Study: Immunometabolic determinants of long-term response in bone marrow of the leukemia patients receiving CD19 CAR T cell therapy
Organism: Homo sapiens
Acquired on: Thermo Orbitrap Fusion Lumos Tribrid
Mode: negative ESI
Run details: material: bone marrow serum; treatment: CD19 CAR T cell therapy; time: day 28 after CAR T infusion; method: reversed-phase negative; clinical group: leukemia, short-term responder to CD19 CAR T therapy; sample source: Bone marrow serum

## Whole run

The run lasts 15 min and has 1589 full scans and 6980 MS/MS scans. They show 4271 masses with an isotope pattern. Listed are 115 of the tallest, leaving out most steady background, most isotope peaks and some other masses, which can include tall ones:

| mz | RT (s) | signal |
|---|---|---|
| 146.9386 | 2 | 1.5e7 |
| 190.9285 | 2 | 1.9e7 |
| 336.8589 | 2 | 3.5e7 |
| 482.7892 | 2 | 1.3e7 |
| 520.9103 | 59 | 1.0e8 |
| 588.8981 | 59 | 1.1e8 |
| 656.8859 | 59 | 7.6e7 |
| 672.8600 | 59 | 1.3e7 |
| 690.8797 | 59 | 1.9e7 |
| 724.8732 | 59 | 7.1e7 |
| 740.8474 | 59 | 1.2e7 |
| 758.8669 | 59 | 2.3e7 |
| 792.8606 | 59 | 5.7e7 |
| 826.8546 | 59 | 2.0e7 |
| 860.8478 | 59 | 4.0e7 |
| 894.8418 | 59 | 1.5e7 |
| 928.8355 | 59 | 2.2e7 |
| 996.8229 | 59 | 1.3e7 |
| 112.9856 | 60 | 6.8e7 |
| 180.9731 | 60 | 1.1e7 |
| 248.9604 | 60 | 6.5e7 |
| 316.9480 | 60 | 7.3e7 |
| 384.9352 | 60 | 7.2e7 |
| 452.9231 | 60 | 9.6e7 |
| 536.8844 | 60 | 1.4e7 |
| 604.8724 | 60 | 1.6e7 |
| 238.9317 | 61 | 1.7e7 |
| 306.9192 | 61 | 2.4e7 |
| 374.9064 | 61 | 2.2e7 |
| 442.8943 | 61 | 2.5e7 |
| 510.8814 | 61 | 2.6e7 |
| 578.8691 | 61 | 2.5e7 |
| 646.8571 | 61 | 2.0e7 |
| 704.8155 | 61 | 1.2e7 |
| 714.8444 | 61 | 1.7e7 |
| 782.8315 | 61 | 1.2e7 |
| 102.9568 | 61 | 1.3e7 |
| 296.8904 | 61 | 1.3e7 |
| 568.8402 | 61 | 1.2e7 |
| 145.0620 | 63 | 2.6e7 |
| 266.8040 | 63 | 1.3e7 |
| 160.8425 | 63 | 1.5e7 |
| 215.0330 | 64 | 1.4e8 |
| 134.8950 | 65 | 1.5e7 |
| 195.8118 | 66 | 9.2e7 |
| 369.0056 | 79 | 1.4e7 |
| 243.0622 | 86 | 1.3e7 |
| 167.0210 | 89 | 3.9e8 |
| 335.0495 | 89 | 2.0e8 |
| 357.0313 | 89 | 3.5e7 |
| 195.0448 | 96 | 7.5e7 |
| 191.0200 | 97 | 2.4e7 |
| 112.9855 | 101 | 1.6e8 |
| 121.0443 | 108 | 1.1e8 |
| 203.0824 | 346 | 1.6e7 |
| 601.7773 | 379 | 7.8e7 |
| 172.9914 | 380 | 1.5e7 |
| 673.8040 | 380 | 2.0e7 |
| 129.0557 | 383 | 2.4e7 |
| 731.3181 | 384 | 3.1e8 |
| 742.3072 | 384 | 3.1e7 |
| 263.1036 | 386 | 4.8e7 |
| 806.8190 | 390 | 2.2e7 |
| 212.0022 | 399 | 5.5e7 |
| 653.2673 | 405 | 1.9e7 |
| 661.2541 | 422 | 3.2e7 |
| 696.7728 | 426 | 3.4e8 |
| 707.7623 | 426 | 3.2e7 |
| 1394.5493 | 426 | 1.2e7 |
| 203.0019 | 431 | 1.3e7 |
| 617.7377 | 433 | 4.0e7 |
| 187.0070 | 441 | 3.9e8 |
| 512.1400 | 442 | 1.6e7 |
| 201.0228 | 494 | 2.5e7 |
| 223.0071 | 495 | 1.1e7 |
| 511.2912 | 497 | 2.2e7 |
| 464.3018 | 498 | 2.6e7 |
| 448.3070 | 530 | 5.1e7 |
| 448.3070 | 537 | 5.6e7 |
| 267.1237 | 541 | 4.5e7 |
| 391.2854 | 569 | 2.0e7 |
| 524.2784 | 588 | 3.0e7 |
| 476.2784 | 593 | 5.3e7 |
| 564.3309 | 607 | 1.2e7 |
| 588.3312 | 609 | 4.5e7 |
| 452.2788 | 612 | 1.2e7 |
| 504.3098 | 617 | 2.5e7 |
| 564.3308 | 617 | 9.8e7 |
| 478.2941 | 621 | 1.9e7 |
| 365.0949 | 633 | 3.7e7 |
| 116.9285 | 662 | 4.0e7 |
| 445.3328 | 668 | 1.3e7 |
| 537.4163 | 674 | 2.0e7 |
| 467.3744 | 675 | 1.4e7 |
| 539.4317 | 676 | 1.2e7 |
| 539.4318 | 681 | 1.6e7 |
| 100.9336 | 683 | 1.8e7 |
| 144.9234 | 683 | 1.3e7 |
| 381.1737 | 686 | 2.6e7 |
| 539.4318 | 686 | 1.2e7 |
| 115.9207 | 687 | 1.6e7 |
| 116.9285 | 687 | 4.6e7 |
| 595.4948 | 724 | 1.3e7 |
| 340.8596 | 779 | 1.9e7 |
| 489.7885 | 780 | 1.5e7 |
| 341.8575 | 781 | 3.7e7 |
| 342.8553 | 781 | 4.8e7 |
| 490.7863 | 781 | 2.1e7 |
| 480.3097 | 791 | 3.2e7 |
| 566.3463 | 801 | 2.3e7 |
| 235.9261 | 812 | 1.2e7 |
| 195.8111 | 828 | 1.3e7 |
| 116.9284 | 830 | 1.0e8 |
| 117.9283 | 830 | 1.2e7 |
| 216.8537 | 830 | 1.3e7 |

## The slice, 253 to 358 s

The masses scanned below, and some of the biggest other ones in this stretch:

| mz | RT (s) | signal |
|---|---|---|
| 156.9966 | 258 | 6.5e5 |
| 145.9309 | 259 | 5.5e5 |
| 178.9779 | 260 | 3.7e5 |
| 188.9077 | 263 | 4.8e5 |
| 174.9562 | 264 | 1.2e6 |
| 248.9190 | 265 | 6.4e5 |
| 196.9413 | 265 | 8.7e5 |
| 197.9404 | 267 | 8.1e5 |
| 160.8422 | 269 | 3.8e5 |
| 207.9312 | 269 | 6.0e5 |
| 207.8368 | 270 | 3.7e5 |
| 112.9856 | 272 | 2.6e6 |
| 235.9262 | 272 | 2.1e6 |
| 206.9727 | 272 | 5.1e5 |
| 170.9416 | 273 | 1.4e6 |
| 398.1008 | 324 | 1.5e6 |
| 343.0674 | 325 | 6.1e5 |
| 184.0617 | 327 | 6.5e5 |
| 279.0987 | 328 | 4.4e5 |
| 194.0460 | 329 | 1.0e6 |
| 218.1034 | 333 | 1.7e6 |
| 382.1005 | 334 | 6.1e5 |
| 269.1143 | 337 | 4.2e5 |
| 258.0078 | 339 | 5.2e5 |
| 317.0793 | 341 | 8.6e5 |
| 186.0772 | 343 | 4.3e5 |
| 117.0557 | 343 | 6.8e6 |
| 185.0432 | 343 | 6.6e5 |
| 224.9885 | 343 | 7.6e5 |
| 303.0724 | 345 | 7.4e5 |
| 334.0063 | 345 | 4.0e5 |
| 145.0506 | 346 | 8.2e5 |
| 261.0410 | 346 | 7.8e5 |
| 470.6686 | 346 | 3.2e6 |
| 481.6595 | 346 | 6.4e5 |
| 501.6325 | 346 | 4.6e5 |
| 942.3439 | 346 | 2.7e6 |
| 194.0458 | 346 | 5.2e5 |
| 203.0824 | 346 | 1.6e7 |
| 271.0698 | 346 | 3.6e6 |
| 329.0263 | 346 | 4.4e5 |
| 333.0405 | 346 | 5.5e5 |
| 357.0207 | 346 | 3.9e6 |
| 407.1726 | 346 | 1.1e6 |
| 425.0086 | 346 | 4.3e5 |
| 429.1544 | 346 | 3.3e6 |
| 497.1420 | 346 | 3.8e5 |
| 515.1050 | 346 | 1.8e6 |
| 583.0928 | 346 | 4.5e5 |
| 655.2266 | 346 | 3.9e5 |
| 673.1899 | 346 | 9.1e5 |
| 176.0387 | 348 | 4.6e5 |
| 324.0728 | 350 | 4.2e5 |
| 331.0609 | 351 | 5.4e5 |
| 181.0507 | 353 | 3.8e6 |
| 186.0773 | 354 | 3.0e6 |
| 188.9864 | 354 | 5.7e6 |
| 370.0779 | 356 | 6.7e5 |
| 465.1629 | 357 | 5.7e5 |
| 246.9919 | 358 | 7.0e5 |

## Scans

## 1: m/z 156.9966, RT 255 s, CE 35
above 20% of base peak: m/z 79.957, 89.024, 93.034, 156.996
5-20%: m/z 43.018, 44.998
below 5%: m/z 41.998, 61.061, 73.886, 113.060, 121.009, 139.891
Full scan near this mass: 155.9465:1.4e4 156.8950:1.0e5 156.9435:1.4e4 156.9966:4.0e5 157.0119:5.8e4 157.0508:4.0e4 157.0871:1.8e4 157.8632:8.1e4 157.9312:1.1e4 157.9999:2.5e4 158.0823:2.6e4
Likely Benzenesulfonic acid, O=S(=O)(O)c1ccccc1 (C6H6O3S, [M-H]-). (p = 0.85).
Peaks: m/z 43.018 C2H3O-; m/z 44.998 CHO2-; m/z 93.034 C6H5O- (loss of O2S); m/z 156.996 C6H5O3S- precursor
Structure candidates for C6H6O3S [M-H]-, most likely first: 0.85 Benzenesulfonic acid, O=S(=O)(O)c1ccccc1; 0.15 none of these

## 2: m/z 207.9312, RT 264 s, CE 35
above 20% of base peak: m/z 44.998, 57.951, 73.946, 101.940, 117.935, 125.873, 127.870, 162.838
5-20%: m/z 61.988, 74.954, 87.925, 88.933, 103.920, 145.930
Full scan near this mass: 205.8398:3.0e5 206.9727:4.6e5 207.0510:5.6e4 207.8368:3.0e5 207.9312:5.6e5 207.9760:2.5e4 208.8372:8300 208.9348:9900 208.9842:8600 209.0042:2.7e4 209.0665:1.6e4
Reads as inorganic or metal-containing ion. (p = 0.80)

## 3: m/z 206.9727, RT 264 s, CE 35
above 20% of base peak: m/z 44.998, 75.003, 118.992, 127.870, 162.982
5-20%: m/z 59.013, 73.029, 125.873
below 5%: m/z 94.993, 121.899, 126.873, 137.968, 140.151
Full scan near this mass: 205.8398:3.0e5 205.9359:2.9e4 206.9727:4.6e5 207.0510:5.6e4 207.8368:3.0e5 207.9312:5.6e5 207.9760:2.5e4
Losses from the precursor: CO2 to 162.982.

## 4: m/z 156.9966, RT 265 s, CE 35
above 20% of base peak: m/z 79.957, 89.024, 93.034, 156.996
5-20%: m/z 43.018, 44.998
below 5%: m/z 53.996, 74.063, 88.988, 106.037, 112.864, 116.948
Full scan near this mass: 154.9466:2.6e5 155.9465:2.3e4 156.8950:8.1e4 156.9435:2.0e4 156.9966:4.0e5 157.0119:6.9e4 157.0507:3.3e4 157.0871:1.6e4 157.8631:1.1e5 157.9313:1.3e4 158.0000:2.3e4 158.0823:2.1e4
Likely Benzenesulfonic acid, O=S(=O)(O)c1ccccc1 (C6H6O3S, [M-H]-). (p = 0.85).
Peaks: m/z 43.018 C2H3O-; m/z 44.998 CHO2-; m/z 93.034 C6H5O- (loss of O2S); m/z 156.996 C6H5O3S- precursor
Structure candidates for C6H6O3S [M-H]-, most likely first: 0.85 Benzenesulfonic acid, O=S(=O)(O)c1ccccc1; 0.15 none of these

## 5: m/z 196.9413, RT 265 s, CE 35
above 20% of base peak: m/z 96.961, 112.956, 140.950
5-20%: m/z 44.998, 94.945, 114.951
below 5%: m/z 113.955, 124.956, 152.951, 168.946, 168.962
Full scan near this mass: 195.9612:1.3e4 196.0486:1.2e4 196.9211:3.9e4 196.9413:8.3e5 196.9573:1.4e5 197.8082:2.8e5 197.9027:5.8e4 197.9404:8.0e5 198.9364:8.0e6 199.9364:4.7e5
Reads as inorganic or metal-containing ion. (p = 0.80)

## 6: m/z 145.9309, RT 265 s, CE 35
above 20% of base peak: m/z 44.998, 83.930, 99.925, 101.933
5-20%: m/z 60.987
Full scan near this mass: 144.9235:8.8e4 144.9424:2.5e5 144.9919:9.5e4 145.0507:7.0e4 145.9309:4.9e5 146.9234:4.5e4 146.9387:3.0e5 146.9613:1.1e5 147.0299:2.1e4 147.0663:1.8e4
Reads as inorganic or metal-containing ion. (p = 0.80)

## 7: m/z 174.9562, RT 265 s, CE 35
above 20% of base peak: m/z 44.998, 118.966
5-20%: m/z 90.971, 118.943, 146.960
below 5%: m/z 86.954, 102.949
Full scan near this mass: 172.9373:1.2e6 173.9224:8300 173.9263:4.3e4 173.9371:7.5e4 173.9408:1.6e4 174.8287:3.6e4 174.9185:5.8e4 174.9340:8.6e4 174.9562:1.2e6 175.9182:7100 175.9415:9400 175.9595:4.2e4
Reads as inorganic or metal-containing ion. (p = 0.80)

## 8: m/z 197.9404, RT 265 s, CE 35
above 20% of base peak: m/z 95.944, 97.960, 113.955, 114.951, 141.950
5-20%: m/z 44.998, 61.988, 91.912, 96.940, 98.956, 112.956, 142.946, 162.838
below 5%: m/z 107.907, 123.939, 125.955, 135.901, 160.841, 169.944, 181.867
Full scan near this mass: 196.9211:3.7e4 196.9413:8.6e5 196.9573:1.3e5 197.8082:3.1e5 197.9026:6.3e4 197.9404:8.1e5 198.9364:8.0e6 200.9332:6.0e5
Reads as inorganic or metal-containing ion. (p = 0.80)

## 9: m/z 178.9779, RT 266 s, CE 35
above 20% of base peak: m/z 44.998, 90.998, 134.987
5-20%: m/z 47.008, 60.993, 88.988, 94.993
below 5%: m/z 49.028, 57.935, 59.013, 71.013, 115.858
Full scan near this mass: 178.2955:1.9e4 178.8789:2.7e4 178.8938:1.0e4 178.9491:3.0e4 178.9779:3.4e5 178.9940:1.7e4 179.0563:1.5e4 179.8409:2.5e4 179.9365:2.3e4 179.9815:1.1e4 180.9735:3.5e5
Tentatively Benzenesulfonic acid, O=S(=O)(O)c1ccccc1 (C6H6O3S, [M+Na-2H]-). This ion alone may not settle the call. (p = 0.51).
Peaks: m/z 44.998 CHO2-; m/z 60.993 CHO3-; m/z 94.993 C3H4NaS- (loss of C3O3); m/z 134.987 C5H4NaOS- (loss of CO2)

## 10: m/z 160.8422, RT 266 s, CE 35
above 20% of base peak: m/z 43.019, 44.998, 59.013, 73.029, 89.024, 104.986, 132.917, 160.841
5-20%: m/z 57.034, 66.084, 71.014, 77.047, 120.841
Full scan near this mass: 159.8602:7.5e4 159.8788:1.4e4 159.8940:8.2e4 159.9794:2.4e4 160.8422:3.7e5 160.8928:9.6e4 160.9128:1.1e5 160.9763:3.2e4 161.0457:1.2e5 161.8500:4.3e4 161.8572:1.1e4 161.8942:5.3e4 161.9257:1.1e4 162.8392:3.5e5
No annotation. The spectrum may be mixed.

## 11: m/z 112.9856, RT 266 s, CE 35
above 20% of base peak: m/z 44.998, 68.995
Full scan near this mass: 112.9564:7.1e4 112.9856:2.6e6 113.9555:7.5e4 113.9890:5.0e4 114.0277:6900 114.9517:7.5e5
Likely Trifluoroacetic acid, O=C(O)C(F)(F)F (C2HF3O2, [M-H]-). (p = 0.81).
Peaks: m/z 68.995 CF3- (loss of CO2)
Structure candidates for C2HF3O2 [M-H]-, most likely first: 0.81 Trifluoroacetic acid, O=C(O)C(F)(F)F; 0.19 none of these

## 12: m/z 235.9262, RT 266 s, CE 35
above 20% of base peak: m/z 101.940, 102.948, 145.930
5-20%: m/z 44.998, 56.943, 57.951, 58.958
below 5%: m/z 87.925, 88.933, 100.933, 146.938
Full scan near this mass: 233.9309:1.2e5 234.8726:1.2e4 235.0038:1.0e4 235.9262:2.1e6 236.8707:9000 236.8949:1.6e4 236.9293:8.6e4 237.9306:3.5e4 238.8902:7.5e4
Reads as inorganic or metal-containing ion. (p = 0.80)

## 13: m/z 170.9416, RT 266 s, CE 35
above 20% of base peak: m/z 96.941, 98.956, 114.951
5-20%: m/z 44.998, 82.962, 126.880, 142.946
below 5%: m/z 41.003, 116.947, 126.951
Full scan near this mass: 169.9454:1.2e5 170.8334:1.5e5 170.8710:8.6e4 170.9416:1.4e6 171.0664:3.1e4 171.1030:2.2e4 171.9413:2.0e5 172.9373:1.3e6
Reads as inorganic or metal-containing ion. (p = 0.80)

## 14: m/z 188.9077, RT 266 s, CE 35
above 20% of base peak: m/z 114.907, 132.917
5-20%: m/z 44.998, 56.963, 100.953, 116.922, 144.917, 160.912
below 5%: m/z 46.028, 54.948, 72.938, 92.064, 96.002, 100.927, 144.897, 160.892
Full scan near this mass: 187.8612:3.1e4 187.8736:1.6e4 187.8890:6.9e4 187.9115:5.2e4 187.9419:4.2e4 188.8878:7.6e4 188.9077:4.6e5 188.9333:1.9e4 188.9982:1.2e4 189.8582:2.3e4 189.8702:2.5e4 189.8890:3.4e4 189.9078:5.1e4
Reads as inorganic or metal-containing ion. (p = 0.80)

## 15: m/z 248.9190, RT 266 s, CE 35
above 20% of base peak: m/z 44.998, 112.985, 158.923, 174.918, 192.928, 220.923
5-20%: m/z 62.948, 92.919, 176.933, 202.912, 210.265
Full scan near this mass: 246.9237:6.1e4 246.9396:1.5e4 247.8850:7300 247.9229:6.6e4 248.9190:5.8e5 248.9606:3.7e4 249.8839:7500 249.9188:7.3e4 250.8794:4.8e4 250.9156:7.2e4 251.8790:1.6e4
Reads as inorganic or metal-containing ion. (p = 0.80)

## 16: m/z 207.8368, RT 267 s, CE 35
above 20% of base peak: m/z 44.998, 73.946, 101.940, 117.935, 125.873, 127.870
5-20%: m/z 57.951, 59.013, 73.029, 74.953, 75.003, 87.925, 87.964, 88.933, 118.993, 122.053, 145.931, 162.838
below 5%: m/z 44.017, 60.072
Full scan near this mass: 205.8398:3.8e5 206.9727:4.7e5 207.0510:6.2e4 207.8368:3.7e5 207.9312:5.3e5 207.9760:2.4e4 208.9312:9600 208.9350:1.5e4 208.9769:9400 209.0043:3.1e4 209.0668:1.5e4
Reads as inorganic or metal-containing ion. (p = 0.80) The spectrum may be mixed.

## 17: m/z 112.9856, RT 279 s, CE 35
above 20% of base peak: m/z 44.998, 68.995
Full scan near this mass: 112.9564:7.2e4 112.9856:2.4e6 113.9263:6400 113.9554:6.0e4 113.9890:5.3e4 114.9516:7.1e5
Likely Trifluoroacetic acid, O=C(O)C(F)(F)F (C2HF3O2, [M-H]-). (p = 0.81). Class: Carboxylic acids and derivatives.
Peaks: m/z 68.995 CF3- (loss of CO2)
Structure candidates for C2HF3O2 [M-H]-, most likely first: 0.81 Trifluoroacetic acid, O=C(O)C(F)(F)F; 0.19 none of these

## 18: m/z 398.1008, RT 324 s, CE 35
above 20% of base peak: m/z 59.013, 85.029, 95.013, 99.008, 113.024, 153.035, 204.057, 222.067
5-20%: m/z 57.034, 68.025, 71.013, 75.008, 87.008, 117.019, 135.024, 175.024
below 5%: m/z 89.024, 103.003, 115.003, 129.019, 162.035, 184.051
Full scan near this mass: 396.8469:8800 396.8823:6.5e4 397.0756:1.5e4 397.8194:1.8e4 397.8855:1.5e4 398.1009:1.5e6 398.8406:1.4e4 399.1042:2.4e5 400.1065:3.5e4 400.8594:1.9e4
Losses from the precursor: C6H8O6 to 222.067.

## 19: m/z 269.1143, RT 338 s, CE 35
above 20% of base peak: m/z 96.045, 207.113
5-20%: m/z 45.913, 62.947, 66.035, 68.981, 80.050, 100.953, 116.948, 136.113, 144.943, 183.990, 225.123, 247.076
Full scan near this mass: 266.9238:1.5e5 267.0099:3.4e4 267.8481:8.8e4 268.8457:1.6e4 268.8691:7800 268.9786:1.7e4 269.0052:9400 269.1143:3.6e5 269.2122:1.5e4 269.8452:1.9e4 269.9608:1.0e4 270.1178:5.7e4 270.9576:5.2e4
Ion C12H17N2O5-, likely [M-H]- of C12H18N2O5; structure open. (p = 0.79).
Peaks: m/z 66.035 C4H4N-; m/z 80.050 C5H6N-; m/z 96.045 C5H6NO-; m/z 136.113 C9H14N-; m/z 207.113 C11H15N2O2- (loss of CH2O3); m/z 225.123 C11H17N2O3- (loss of CO2)

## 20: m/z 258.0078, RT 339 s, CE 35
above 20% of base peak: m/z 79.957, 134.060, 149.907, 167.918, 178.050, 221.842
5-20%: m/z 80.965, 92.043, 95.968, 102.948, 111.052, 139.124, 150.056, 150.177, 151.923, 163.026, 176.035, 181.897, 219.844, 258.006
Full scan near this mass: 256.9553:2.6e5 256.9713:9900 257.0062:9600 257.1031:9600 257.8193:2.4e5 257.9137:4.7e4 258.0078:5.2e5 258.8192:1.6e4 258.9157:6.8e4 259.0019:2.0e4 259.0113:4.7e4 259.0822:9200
Ion C9H8NO6S-, likely [M-H]- of C9H9NO6S; structure open. (p = 0.75).
Peaks: m/z 80.965 HO3S-; m/z 134.060 C8H8NO-; m/z 150.056 C8H8NO2-; m/z 176.035 C9H6NO3- (loss of H2O3S); m/z 178.050 C9H8NO3- (loss of SO3); m/z 258.006 C9H8NO6S- precursor

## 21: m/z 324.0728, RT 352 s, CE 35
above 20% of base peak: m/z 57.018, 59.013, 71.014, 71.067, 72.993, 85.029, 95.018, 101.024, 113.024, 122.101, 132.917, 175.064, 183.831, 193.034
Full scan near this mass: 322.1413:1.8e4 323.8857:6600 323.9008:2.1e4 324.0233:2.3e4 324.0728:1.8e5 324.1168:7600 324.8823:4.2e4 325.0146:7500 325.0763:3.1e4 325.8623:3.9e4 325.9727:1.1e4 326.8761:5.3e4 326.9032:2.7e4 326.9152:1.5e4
Tentative composition C14H14NO8-. (p = 0.79).
Peaks: m/z 59.013 C2H3O2-; m/z 71.014 C3H3O2-; m/z 72.993 C2HO3-; m/z 85.029 C4H5O2-; m/z 101.024 C4H5O3-; m/z 113.024 C5H5O3-; m/z 175.064 C10H9NO2-•; m/z 193.034 C6H9O7-
Structure candidates for C14H15NO8 [M-H]-, most likely first: 0.11 Dihyroxy-1H-indole glucuronide I, O=C(O)C1OC(Oc2cc3[nH]ccc3cc2O)C(O)C(O)C1O; 0.07 O=C(On1cc(O)c2ccccc21)C1OC(O)C(O)C(O)C1O; 0.06 N#CC(OC(=O)C1OC(O)C(O)C(O)C1O)c1ccc(O)cc1; 0.76 none of these

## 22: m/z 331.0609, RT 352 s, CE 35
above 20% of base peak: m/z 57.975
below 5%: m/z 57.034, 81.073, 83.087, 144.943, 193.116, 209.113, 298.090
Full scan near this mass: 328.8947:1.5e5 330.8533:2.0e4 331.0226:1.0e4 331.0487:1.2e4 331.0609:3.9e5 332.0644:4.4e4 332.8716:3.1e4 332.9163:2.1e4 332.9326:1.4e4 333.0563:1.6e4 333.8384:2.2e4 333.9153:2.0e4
Tentative composition C12H15N2O7S-. (p = 0.62).
Peaks: m/z 57.975 CNS-
Structure candidates for C12H16N2O7S [M-H]-, most likely first: 0.46 COC(=O)Cc1cn(C2OC(CO)C(O)C2O)c(=S)[nH]c1=O; 0.54 none of these

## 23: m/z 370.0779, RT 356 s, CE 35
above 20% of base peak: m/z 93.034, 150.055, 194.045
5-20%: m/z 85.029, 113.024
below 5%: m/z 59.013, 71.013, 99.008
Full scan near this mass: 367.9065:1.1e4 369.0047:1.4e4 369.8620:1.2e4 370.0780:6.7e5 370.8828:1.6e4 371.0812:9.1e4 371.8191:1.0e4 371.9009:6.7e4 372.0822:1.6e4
Tentatively O=C(O)CNC(=O)c1ccccc1OC1OC(C(=O)O)C(O)C(O)C1O or a related isomer (C15H17NO10, [M-H]-). (p = 0.50). Class: Carboxylic acids and derivatives.
Peaks: m/z 85.029 C4H5O2-; m/z 93.034 C6H5O-; m/z 113.024 C5H5O3-; m/z 150.055 C8H8NO2-; m/z 194.045 C9H8NO4-
Structure candidates for C15H17NO10 [M-H]-, most likely first: 0.13 O=C(O)CNC(=O)c1ccccc1OC1OC(C(=O)O)C(O)C(O)C1O; 0.06 O=C(O)CNC(=O)c1cccc(OC2OC(C(=O)O)C(O)C(O)C2O)c1; 0.05 O=C(O)CNC(=O)c1ccc(OC2OC(C(=O)O)C(O)C(O)C2O)cc1 (in silico); 0.76 none of these

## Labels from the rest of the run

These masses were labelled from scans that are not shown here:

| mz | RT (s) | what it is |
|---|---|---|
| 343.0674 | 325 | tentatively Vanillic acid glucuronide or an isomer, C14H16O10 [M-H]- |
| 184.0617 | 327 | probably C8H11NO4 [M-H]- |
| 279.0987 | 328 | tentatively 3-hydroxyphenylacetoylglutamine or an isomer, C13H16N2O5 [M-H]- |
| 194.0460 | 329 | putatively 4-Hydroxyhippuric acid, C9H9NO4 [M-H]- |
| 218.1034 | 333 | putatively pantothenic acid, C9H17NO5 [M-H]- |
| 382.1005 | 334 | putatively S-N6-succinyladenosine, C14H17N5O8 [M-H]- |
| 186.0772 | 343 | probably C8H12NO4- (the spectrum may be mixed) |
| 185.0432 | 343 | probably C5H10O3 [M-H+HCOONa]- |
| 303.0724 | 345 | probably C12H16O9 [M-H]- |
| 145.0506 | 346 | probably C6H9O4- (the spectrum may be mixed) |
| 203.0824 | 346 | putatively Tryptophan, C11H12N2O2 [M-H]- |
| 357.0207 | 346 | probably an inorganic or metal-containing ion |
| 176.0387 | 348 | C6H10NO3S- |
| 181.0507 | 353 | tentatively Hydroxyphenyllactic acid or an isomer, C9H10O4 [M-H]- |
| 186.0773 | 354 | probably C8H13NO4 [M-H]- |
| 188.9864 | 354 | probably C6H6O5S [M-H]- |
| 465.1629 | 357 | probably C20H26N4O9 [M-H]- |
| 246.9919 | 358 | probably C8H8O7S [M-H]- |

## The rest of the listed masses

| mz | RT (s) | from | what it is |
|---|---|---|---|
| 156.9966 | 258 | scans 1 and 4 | likely Benzenesulfonic acid, C6H6O3S [M-H]-, usually a lab contaminant |
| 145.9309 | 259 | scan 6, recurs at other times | probably an inorganic or metal-containing ion (perhaps background, or a peak's tail) |
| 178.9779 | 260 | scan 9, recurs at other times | tentatively Benzenesulfonic acid, C6H6O3S [M+Na-2H]-, usually a lab contaminant (perhaps background, or a peak's tail) |
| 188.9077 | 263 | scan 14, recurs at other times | probably an inorganic or metal-containing ion (perhaps background, or a peak's tail) |
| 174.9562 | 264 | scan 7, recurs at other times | probably an inorganic or metal-containing ion (perhaps background, or a peak's tail) |
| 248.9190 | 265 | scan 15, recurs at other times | probably an inorganic or metal-containing ion (perhaps background, or a peak's tail) |
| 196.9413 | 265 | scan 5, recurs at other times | probably an inorganic or metal-containing ion (perhaps background, or a peak's tail) |
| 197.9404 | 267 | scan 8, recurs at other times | probably an inorganic or metal-containing ion (perhaps background, or a peak's tail) |
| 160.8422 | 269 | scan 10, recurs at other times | unknown (perhaps background, or a peak's tail) |
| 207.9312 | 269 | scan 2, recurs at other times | probably an inorganic or metal-containing ion (perhaps background, or a peak's tail) |
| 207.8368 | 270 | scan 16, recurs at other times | probably an inorganic or metal-containing ion (perhaps background, or a peak's tail) |
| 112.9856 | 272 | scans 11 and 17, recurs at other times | likely Trifluoroacetic acid, C2HF3O2 [M-H]-, usually a lab contaminant (perhaps background, or a peak's tail) |
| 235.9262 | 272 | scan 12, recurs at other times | probably an inorganic or metal-containing ion (perhaps background, or a peak's tail) |
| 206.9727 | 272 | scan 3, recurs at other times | unknown (perhaps background, or a peak's tail) |
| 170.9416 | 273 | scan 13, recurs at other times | probably an inorganic or metal-containing ion (perhaps background, or a peak's tail) |
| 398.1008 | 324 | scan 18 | unknown |
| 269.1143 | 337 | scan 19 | probably C12H18N2O5 [M-H]- |
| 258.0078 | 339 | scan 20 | probably C9H9NO6S [M-H]- |
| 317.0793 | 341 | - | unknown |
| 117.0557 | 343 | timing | probably [M-H]- of the molecule that gives 185.0432 (C5H10O3) |
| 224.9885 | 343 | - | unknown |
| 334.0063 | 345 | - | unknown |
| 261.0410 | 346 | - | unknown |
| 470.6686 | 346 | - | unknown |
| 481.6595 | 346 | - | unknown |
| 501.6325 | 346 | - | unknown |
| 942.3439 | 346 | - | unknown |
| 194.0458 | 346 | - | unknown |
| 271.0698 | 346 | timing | probably [M-H+HCOONa]- of the molecule that gives 203.0824 (putatively Tryptophan) |
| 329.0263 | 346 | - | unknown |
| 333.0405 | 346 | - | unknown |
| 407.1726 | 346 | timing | probably [2M-H]- of the molecule that gives 203.0824 (putatively Tryptophan) |
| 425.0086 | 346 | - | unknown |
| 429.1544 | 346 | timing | probably [2M+Na-2H]- of the molecule that gives 203.0824 (putatively Tryptophan) |
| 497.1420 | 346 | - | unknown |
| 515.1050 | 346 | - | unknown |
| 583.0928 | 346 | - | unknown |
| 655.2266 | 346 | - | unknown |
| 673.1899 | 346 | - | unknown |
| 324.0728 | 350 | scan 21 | tentatively C14H14NO8- |
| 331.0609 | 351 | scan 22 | tentatively C12H15N2O7S- |
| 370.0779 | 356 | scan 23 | tentatively O=C(O)CNC(=O)c1ccccc1OC1OC(C(=O)O)C(O)C(O)C1O or an isomer, C15H17NO10 [M-H]- |

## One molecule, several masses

- At 343 s, 2 masses probably come from one molecule, C5H10O3: 185.0432 [M-H+HCOONa]- and 117.0557 [M-H]-.
- At 346 s, 4 masses probably come from one molecule, putatively Tryptophan (C11H12N2O2): 203.0824 [M-H]-, 271.0698 [M-H+HCOONa]-, 407.1726 [2M-H]- and 429.1544 [2M+Na-2H]-.